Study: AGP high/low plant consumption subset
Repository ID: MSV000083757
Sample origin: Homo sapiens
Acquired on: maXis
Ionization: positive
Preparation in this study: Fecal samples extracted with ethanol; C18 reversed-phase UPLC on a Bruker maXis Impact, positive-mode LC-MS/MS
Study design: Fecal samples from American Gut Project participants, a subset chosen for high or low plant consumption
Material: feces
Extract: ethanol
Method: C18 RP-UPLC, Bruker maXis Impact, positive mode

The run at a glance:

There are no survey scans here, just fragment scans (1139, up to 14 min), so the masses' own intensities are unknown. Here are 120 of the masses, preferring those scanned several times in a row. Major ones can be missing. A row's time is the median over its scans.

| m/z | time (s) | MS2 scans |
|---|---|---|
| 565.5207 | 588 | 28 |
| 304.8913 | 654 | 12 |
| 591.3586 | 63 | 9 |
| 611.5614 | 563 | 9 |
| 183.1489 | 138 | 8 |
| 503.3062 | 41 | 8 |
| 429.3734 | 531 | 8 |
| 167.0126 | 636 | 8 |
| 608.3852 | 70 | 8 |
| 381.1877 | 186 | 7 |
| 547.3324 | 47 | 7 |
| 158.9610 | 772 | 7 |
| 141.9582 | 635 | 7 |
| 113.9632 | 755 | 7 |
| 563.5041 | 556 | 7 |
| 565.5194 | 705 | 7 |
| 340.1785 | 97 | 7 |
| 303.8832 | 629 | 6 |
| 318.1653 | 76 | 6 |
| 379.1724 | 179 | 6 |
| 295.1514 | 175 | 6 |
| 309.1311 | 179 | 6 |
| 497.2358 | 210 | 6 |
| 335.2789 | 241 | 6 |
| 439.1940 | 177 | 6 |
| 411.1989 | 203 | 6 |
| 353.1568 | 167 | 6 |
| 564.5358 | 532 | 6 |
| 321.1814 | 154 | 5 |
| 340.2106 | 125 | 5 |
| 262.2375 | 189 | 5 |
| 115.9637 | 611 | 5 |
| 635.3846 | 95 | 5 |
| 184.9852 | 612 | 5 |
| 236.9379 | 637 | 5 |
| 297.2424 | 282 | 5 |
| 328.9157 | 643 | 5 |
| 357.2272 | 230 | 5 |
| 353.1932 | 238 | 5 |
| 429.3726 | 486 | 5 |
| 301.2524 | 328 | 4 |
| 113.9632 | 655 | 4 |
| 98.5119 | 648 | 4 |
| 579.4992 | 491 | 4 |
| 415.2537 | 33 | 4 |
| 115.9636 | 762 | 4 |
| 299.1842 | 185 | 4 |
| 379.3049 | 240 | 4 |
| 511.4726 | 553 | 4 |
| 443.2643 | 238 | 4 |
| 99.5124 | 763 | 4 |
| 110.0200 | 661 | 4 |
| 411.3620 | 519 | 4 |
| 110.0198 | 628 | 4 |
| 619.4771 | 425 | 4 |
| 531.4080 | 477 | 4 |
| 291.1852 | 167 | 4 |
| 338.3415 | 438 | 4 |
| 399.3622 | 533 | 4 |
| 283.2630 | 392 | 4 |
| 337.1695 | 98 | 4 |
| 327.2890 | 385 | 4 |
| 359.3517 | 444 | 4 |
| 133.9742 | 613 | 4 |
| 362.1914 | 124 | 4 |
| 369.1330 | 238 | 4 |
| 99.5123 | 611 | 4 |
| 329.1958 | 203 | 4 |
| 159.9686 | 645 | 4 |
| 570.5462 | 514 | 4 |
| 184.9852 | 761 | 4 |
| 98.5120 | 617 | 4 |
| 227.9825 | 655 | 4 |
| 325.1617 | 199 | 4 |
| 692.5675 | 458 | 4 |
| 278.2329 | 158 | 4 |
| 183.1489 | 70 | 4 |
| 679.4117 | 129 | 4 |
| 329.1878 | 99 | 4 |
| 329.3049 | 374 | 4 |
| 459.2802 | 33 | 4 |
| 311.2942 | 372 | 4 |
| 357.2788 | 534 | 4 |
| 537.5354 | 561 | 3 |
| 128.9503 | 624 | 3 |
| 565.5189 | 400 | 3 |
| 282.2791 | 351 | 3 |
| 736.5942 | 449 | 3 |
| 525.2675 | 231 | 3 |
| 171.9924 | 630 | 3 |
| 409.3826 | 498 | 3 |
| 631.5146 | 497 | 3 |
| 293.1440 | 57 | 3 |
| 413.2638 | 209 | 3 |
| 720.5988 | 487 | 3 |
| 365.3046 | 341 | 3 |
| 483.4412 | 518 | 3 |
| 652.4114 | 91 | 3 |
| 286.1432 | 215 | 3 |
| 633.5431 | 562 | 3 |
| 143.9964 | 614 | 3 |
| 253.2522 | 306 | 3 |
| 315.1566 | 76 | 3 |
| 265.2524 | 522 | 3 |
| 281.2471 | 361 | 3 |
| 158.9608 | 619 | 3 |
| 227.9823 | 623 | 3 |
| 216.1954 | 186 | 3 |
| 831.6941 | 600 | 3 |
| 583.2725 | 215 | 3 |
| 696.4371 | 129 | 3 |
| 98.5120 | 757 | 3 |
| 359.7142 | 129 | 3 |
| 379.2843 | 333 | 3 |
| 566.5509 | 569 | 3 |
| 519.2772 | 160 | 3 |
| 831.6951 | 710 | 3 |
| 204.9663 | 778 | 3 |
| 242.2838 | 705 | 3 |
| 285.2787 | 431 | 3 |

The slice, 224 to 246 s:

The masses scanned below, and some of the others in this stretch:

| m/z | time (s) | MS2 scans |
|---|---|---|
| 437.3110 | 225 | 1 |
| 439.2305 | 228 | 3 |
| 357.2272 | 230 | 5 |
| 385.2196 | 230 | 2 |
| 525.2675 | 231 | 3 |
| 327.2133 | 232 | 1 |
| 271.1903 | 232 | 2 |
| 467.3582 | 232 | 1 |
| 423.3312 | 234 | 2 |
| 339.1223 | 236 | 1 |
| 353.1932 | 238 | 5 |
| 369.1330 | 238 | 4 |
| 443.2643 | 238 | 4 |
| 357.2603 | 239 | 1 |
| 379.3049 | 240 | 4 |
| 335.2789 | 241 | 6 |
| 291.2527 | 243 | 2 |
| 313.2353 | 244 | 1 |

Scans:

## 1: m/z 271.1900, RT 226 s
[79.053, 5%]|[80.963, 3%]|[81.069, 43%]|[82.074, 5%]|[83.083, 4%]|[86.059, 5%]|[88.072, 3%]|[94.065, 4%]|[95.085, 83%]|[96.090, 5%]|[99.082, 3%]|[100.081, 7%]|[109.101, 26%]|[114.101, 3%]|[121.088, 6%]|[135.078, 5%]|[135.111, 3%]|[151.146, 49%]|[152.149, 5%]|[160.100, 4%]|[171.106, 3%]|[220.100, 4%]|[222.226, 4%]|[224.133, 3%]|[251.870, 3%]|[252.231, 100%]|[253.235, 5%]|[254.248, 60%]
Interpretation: The ion is C15H27O4+. A better scan would help confirm this. Much of the strong signal is not assigned to this ion.

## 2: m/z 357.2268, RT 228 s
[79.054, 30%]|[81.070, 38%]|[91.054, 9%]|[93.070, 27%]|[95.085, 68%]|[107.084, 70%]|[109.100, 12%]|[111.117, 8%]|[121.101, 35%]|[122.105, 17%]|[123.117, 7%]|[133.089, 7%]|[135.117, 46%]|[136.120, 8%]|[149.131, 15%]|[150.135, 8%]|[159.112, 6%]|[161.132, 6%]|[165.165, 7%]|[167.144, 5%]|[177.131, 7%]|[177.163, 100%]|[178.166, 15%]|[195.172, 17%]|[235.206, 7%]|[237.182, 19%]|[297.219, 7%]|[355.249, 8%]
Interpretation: Likely formula C19H32O6 ([M+H]+, ion C19H33O6+).
Assigned peaks:
- 79.054 = C6H7+
- 81.070 = C6H9+
- 91.054 = C7H7+
- 93.070 = C7H9+
- 95.085 = C7H11+
- 107.084 = C8H11+
- 109.100 = C8H13+
- 111.117 = C8H15+
- 121.101 = C9H13+
- 123.117 = C9H15+
- 135.117 = C10H15+
- 149.131 = C11H17+
- 161.132 = C12H17+
- 167.144 = C11H19O+
- 177.163 = C13H21+

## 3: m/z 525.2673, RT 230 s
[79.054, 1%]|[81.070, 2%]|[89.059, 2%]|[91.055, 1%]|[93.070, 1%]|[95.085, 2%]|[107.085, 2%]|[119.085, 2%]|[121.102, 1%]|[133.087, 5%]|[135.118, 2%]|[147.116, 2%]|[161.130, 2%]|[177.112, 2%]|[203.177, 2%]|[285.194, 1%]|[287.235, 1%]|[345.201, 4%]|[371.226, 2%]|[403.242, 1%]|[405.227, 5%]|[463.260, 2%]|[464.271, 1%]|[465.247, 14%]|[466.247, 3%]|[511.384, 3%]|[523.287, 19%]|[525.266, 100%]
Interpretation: Losses from the precursor: C2H4O2 to 465.247. By mass alone: 119.085 C9H11+, 95.085 C7H11+, 93.070 C7H9+, 89.059 C4H9O2+, 81.070 C6H9+. No formula scored well. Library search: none.

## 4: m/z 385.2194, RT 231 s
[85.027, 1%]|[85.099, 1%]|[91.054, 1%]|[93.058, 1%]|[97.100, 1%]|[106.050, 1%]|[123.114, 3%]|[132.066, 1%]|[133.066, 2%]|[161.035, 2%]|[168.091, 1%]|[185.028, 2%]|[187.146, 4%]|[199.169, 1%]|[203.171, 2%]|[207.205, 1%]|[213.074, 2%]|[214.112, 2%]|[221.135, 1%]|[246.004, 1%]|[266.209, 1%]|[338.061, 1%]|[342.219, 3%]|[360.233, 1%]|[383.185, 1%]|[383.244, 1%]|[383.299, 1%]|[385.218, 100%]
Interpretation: By mass alone: 106.050 C3H8NO3+, 97.100 C7H13+, 91.054 C7H7+. Commonly read as 91.054 (benzyl or tropylium), though other structures fit. No formula scored well. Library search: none.

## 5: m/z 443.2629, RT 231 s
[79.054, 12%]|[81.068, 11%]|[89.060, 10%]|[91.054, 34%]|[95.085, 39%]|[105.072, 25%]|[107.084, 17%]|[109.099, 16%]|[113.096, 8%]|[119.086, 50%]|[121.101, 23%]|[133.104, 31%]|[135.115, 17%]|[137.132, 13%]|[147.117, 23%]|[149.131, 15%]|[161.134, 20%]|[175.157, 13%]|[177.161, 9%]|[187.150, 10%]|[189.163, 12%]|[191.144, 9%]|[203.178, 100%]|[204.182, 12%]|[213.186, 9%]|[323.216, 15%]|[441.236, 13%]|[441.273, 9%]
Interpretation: Ion formula probably C23H39O8+.
Ranked candidates for C23H38O8 [M+H]+:
- Cochliobolin E, CC(=O)OCC1C2C(COC3OC(CO)C(O)C(O)C3O)=C(C)C1(C)CCC2C(C)C: 11%
- not listed: 89%
Assigned peaks:
- 79.054 = C6H7+
- 89.060 = C4H9O2+
- 91.054 = C7H7+
- 95.085 = C7H11+
- 113.096 = C7H13O+
- 119.086 = C9H11+
- 121.101 = C9H13+
- 137.132 = C10H17+
- 147.117 = C11H15+
- 149.131 = C11H17+
- 189.163 = C14H21+
- 203.178 = C15H23+

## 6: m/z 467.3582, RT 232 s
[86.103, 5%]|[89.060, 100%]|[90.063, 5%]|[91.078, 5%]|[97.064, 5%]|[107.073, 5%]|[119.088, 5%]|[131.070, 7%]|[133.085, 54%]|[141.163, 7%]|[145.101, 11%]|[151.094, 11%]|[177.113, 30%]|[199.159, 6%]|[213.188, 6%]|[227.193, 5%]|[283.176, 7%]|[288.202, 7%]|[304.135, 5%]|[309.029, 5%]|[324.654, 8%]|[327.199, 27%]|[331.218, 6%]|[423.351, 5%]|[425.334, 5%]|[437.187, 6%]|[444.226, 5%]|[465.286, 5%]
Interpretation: By mass alone: 145.101 C11H13+, 131.070 C6H11O3+, 89.060 C4H9O2+. Commonly read as 89.060 (polyethylene glycol unit), though other structures fit. No formula scored well. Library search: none.

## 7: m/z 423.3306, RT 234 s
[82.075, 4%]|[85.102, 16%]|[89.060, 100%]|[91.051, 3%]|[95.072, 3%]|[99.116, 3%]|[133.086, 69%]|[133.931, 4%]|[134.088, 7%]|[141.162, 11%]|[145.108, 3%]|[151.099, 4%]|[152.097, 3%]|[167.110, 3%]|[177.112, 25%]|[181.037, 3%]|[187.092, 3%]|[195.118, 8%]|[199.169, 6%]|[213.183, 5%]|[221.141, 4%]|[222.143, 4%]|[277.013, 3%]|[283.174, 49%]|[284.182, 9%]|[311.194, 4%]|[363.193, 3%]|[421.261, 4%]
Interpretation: Likely formula C22H46O7 ([M+H]+, ion C22H47O7+). A better scan would help confirm this.
Ranked candidates for C22H46O7 [M+H]+:
- CCCCCCCCCCOCCOCCOCCOCCOCCOCCO: 28%
- OCCCCCCCCCCCCOCCOCCOCCOCCOCCO: 6%
- CCCCCCCCCCC(O)COCCOCCOCCOCCOCCO: 3%
- not listed: 63%
Assigned peaks:
- 89.060 = C4H9O2+
- 133.086 = C6H13O3+
- 177.112 = C8H17O4+
- 199.169 = C12H23O2+
- 283.174 = C12H27O7+

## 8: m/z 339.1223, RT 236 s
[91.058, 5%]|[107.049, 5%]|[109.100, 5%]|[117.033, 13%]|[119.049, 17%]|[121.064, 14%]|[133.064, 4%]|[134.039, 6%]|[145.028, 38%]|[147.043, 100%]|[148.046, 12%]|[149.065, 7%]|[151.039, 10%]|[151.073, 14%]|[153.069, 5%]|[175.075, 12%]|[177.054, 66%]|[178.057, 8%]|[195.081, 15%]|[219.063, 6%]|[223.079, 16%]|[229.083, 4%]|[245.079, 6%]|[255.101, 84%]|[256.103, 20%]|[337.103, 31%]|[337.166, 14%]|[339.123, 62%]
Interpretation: C20H18O5, [M+H]+: Demethoxycurcumin or an isomer (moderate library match). c1cc(O)ccc1C=CC(=O)CC(=O)C=Cc1ccc(O)c(OC)c1. Class: Diarylheptanoids.
Assigned peaks:
- 107.049 = C7H7O+
- 117.033 = C8H5O+
- 119.049 = C8H7O+
- 121.064 = C8H9O+
- 145.028 = C9H5O2+
- 147.043 = C9H7O2+
- 151.039 = C8H7O3+
- 175.075 = C11H11O2+
- 177.054 = C10H9O3+
- 195.081 = C14H11O+
- 255.101 = C16H15O3+
- 339.123 = C20H19O5+ precursor

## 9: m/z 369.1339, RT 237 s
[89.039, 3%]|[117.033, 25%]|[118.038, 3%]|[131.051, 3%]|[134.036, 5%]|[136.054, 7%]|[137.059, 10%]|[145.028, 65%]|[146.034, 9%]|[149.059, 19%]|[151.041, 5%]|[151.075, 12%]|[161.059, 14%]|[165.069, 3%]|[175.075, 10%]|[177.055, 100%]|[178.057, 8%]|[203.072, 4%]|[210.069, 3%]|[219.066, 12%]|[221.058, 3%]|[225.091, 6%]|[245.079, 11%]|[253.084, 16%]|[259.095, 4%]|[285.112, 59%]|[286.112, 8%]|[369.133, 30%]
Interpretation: C21H20O6, seen as [M+H]+. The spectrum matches curcumin, COc1cc(C=CC(=O)CC(=O)C=Cc2ccc(O)c(OC)c2)ccc1O (MSI level 2). Could also be COc1cc(C=CC(=O)C=C(O)C=Cc2ccc(O)c(OC)c2)ccc1O. (Phenylpropanoids and polyketides > Diarylheptanoids).
Assigned peaks:
- 89.039 = C7H5+
- 117.033 = C8H5O+
- 137.059 = C8H9O2+
- 145.028 = C9H5O2+
- 149.059 = C9H9O2+
- 151.075 = C9H11O2+
- 161.059 = C10H9O2+
- 165.069 = C13H9+
- 175.075 = C11H11O2+
- 177.055 = C10H9O3+
- 225.091 = C15H13O2+
- 245.079 = C14H13O4+
- 259.095 = C15H15O4+
- 285.112 = C17H17O4+
- 369.133 = C21H21O6+ precursor

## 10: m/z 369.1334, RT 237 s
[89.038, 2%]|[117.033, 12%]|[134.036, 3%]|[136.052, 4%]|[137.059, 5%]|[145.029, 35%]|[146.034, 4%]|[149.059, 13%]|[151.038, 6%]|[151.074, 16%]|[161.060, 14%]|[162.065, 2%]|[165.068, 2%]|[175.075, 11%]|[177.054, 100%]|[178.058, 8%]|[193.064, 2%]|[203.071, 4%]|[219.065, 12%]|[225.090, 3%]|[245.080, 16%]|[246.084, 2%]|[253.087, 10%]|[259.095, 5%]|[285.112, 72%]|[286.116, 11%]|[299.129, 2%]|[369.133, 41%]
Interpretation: Neutral formula C21H20O6 ([M+H]+); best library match curcumin, SMILES c1(OC)cc(C=CC(=O)CC(=O)C=Cc2ccc(O)c(OC)c2)ccc1O. The spectrum does not separate it from COc1cc(C=CC(=O)C=C(O)C=Cc2ccc(O)c(OC)c2)ccc1O. Class: Phenylpropanoids and polyketides / Diarylheptanoids.
Assigned peaks:
- 117.033 = C8H5O+
- 137.059 = C8H9O2+
- 145.029 = C9H5O2+
- 149.059 = C9H9O2+
- 151.038 = C8H7O3+
- 151.074 = C9H11O2+
- 161.060 = C10H9O2+
- 175.075 = C11H11O2+
- 177.054 = C10H9O3+
- 193.064 = C14H9O+
- 219.065 = C12H11O4+
- 225.090 = C15H13O2+
- 245.080 = C14H13O4+
- 259.095 = C15H15O4+
- 285.112 = C17H17O4+
- 369.133 = C21H21O6+ precursor

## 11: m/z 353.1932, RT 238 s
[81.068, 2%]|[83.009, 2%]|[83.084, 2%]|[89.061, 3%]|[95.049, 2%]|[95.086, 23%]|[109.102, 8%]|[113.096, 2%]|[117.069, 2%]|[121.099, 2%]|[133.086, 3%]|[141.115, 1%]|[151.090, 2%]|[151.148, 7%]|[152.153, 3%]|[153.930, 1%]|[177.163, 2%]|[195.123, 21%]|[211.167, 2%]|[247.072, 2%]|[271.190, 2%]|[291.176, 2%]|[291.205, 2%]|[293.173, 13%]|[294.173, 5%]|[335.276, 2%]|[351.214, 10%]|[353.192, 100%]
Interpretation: Likely formula C17H30O6 ([M+Na]+, ion C17H30NaO6+).
Ranked candidates for C17H30O6 [M+Na]+:
- CCCCCCCCC(OC(C)=O)C(COC(C)=O)OC(C)=O (in silico): 5%
- 2,2-bis(acetyloxymethyl)nonyl acetate, CCCCCCCC(COC(C)=O)(COC(C)=O)COC(C)=O: 5%
- not listed: 90%
Assigned peaks:
- 95.049 = C6H7O+
- 95.086 = C7H11+
- 113.096 = C7H13O+
- 117.069 = C9H9+
- 133.086 = C6H13O3+
- 151.148 = C11H19+
- 177.163 = C13H21+
- 195.123 = C8H19O5+
- 211.167 = C11H24NaO2+
- 271.190 = C15H27O4+
- 293.173 = C15H26NaO4+
- 353.192 = C17H30NaO6+ precursor

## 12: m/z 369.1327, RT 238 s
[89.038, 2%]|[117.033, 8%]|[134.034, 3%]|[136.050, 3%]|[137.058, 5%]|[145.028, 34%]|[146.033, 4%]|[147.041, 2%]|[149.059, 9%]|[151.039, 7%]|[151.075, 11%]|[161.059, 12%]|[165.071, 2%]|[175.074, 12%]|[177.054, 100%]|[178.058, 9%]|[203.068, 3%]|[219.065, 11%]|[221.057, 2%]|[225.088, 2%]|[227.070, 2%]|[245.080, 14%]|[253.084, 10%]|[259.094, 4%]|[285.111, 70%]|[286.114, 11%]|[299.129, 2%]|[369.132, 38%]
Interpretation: C21H20O6, seen as [M+H]+. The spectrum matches curcumin, COc1cc(C=CC(=O)CC(=O)C=Cc2ccc(O)c(OC)c2)ccc1O (MSI level 2). The isomer COc1cc(C=CC(=O)C=C(O)C=Cc2ccc(O)c(OC)c2)ccc1O fits about as well. Compound class: Diarylheptanoids.
Assigned peaks:
- 117.033 = C8H5O+
- 137.058 = C8H9O2+
- 145.028 = C9H5O2+
- 149.059 = C9H9O2+
- 151.039 = C8H7O3+
- 151.075 = C9H11O2+
- 161.059 = C10H9O2+
- 175.074 = C11H11O2+
- 177.054 = C10H9O3+
- 219.065 = C12H11O4+
- 227.070 = C14H11O3+
- 245.080 = C14H13O4+
- 253.084 = C16H13O3+
- 285.111 = C17H17O4+
- 369.132 = C21H21O6+ precursor

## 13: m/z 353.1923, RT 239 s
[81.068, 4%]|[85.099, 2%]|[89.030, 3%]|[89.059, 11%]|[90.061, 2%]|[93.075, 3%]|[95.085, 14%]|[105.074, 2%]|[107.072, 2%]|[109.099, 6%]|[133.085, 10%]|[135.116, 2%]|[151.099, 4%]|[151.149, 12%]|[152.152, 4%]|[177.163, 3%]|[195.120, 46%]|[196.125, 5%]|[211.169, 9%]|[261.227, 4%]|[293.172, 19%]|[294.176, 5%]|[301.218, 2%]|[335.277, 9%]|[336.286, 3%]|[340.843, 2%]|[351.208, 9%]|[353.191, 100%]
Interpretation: Ion formula probably C17H30NaO6+. A better scan would help confirm this.
Assigned peaks:
- 89.059 = C4H9O2+
- 95.085 = C7H11+
- 133.085 = C6H13O3+
- 135.116 = C10H15+
- 151.149 = C11H19+
- 177.163 = C13H21+
- 211.169 = C13H23O2+
- 293.172 = C15H26NaO4+
- 353.191 = C17H30NaO6+ precursor

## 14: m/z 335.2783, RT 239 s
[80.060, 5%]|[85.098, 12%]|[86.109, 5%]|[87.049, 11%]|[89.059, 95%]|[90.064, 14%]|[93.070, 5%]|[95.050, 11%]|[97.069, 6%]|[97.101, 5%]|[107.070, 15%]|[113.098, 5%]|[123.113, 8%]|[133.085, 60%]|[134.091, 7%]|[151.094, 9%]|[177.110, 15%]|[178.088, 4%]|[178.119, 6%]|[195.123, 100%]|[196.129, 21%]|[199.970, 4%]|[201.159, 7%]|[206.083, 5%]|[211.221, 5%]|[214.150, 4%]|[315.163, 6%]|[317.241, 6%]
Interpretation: Likely formula C18H38O5 ([M+H]+, ion C18H39O5+). A better scan would help confirm this.
Ranked candidates for C18H38O5 [M+H]+:
- 2-[2-[2-(2-decoxyethoxy)ethoxy]ethoxy]ethanol, CCCCCCCCCCOCCOCCOCCOCCO: 29%
- 2-[2-[2-[2-(6-methylnonoxy)ethoxy]ethoxy]ethoxy]ethanol, CCCC(C)CCCCCOCCOCCOCCOCCO: 4%
- 2-[2-[2-[2-(4-methylnonoxy)ethoxy]ethoxy]ethoxy]ethanol, CCCCCC(C)CCCOCCOCCOCCOCCO: 4%
- 2-[2-[2-[2-(3-methylnonoxy)ethoxy]ethoxy]ethoxy]ethanol, CCCCCCC(C)CCOCCOCCOCCOCCO: 3%
- 2-[2-[2-[2-(2-methylnonoxy)ethoxy]ethoxy]ethoxy]ethanol, CCCCCCCC(C)COCCOCCOCCOCCO: 3%
- not listed: 57%
Assigned peaks:
- 93.070 = C7H9+
- 95.050 = C6H7O+
- 97.101 = C7H13+
- 107.070 = C4H11O3+
- 195.123 = C8H19O5+

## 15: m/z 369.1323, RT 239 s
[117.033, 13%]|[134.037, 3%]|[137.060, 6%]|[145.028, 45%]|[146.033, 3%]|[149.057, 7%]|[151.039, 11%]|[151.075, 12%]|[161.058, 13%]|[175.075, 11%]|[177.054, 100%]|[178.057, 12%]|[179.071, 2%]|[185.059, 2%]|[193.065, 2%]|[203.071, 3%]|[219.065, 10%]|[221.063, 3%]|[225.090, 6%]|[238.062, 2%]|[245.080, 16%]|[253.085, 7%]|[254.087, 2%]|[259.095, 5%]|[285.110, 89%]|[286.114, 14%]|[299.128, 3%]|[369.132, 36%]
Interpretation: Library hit: curcumin; C21H20O6; [M+H]+; COc1cc(C=CC(=O)CC(=O)C=Cc2ccc(O)c(OC)c2)ccc1O. The isomer COc1cc(C=CC(=O)C=C(O)C=Cc2ccc(O)c(OC)c2)ccc1O fits about as well. Compound class: Phenylpropanoids and polyketides > Diarylheptanoids.
Assigned peaks:
- 117.033 = C8H5O+
- 137.060 = C8H9O2+
- 145.028 = C9H5O2+
- 151.039 = C8H7O3+
- 151.075 = C9H11O2+
- 175.075 = C11H11O2+
- 177.054 = C10H9O3+
- 193.065 = C14H9O+
- 219.065 = C12H11O4+
- 225.090 = C15H13O2+
- 245.080 = C14H13O4+
- 253.085 = C16H13O3+
- 259.095 = C15H15O4+
- 299.128 = C18H19O4+
- 369.132 = C21H21O6+ precursor

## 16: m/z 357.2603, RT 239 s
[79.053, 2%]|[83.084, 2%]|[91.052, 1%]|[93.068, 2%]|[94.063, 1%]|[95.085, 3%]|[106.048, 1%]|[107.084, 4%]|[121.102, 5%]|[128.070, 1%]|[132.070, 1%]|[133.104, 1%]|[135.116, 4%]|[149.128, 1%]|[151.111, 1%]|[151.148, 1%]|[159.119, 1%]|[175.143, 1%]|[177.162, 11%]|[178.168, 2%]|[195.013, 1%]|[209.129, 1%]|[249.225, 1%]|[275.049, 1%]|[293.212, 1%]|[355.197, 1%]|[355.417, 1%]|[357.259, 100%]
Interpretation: Comes out with scan 14, and together they fit one molecule, C18H38O5, as [M+H]+ there and [M+Na]+ here. [M+Na]+ of C18H38O5; a weak lead is 2-[2-[2-(2-decoxyethoxy)ethoxy]ethoxy]ethanol, CCCCCCCCCCOCCOCCOCCOCCO or something close to it. Class: Organooxygen compounds. This ion alone may not settle the call.
Assigned peaks:
- 95.085 = C7H11+
- 121.102 = C9H13+
- 135.116 = C10H15+
- 151.111 = C10H15O+
- 151.148 = C11H19+
- 177.162 = C13H21+
- 357.259 = C18H38NaO5+ precursor

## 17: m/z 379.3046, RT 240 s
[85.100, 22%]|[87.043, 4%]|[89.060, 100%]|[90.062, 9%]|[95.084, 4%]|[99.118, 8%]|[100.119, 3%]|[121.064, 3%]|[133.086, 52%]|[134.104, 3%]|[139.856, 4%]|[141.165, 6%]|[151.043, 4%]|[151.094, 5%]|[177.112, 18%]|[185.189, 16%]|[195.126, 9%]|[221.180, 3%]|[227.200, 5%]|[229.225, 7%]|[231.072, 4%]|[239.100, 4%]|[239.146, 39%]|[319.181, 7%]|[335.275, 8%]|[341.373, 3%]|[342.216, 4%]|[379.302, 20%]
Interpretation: Likely formula C20H42O6 ([M+H]+, ion C20H43O6+). A better scan would help confirm this.
Ranked candidates for C20H42O6 [M+H]+:
- 2-[2-[2-[2-(2-decoxyethoxy)ethoxy]ethoxy]ethoxy]ethanol, CCCCCCCCCCOCCOCCOCCOCCOCCO: 27%
- CC(C)CCCCCCCOCCOCCOCCOCCOCCO: 7%
- CCCCCCC(C)CCOCCOCCOCCOCCOCCO: 6%
- CCCCCCCC(C)COCCOCCOCCOCCOCCO: 3%
- CCCCCC(C)CCCOCCOCCOCCOCCOCCO: 3%
- not listed: 54%
Assigned peaks:
- 89.060 = C4H9O2+
- 133.086 = C6H13O3+
- 177.112 = C8H17O4+
- 185.189 = C12H25O+
- 379.302 = C20H43O6+ precursor

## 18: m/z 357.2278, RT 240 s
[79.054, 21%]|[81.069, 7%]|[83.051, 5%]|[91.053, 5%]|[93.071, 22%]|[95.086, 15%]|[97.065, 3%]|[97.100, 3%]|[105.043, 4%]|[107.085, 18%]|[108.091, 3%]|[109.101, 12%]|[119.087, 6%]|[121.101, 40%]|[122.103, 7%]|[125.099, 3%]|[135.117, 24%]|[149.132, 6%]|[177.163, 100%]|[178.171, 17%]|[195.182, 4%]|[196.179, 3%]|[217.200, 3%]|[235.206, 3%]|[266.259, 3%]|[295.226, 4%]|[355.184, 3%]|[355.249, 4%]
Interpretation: Likely formula C19H32O6 ([M+H]+, ion C19H33O6+).
Assigned peaks:
- 79.054 = C6H7+
- 81.069 = C6H9+
- 91.053 = C7H7+
- 93.071 = C7H9+
- 95.086 = C7H11+
- 107.085 = C8H11+
- 109.101 = C8H13+
- 121.101 = C9H13+
- 135.117 = C10H15+
- 149.132 = C11H17+
- 177.163 = C13H21+

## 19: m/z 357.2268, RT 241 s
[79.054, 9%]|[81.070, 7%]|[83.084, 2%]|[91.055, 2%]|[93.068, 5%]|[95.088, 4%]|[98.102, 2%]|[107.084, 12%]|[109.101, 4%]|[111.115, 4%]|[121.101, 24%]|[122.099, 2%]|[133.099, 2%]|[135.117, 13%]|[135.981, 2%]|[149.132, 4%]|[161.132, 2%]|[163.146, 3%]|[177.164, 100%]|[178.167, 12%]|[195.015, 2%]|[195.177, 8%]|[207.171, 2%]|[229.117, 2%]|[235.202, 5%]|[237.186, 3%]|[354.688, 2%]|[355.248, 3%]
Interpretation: Likely formula C19H32O6 ([M+H]+, ion C19H33O6+). A better scan would help confirm this.
Assigned peaks:
- 79.054 = C6H7+
- 81.070 = C6H9+
- 121.101 = C9H13+
- 135.117 = C10H15+
- 177.164 = C13H21+

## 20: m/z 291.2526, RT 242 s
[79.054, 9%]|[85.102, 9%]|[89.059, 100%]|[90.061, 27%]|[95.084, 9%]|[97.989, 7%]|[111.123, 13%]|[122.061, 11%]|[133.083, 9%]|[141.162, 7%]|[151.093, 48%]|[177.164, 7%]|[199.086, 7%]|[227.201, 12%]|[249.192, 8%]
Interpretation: Likely formula C16H34O4 ([M+H]+, ion C16H35O4+). Class: Organooxygen compounds.
Assigned peaks:
- 79.054 = C6H7+
- 177.164 = C13H21+
- 227.201 = C14H27O2+

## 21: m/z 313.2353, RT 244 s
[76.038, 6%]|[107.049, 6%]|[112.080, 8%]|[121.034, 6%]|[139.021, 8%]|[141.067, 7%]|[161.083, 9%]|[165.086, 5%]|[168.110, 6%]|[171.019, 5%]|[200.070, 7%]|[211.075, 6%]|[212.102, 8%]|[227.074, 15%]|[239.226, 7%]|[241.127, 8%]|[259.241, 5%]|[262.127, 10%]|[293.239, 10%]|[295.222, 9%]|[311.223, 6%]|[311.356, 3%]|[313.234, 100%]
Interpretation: Elutes with scan 20, and the two masses fit one molecule, C16H34O4, as [M+H]+ there and [M+Na]+ here. So this ion is probably C16H34NaO4+.

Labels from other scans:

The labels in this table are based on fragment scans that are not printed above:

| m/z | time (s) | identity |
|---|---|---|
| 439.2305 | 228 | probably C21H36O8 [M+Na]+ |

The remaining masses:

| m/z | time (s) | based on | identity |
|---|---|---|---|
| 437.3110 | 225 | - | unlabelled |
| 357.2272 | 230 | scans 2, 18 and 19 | probably C19H32O6 [M+H]+ |
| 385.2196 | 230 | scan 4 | unlabelled |
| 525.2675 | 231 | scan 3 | unlabelled |
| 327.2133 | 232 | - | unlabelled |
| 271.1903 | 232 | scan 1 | probably C15H27O4+ (the spectrum may be mixed) |
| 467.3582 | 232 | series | likely a PEG-type polymer or detergent, in a series with steps of C2H4O |
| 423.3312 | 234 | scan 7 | probably C22H46O7 [M+H]+, in a PEG-type series, so probably a contaminant |
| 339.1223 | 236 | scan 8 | tentatively Demethoxycurcumin or an isomer, C20H18O5 [M+H]+ |
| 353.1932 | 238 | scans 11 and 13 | probably C17H30O6 [M+Na]+ |
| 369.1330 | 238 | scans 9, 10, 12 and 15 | putatively curcumin or an isomer, C21H20O6 [M+H]+ |
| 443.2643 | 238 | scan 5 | tentatively C23H39O8+ |
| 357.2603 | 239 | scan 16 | tentatively 2-[2-[2-(2-decoxyethoxy)ethoxy]ethoxy]ethanol or an isomer, C18H38O5 [M+Na]+, usually a lab contaminant |
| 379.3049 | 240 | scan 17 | probably C20H42O6 [M+H]+, in a PEG-type series, so probably a contaminant |
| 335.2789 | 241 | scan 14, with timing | probably [M+H]+ of the molecule that gives 357.2603 (C18H38O5), usually a lab contaminant |
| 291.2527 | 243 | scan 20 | probably C16H34O4 [M+H]+, in a PEG-type series, so probably a contaminant |
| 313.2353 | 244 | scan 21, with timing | probably [M+Na]+ of the molecule that gives 291.2527 (C16H34O4), in a PEG-type series, so probably a contaminant |

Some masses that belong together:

- At 239 s, 2 masses probably come from one molecule, tentatively 2-[2-[2-(2-decoxyethoxy)ethoxy]ethoxy]ethanol or an isomer (C18H38O5), usually a lab contaminant: 357.2603 [M+Na]+ and 335.2789 [M+H]+.
- At 243 s, 2 masses probably come from one molecule, C16H34O4, in a PEG-type series, so probably a contaminant: 291.2527 [M+H]+ and 313.2353 [M+Na]+.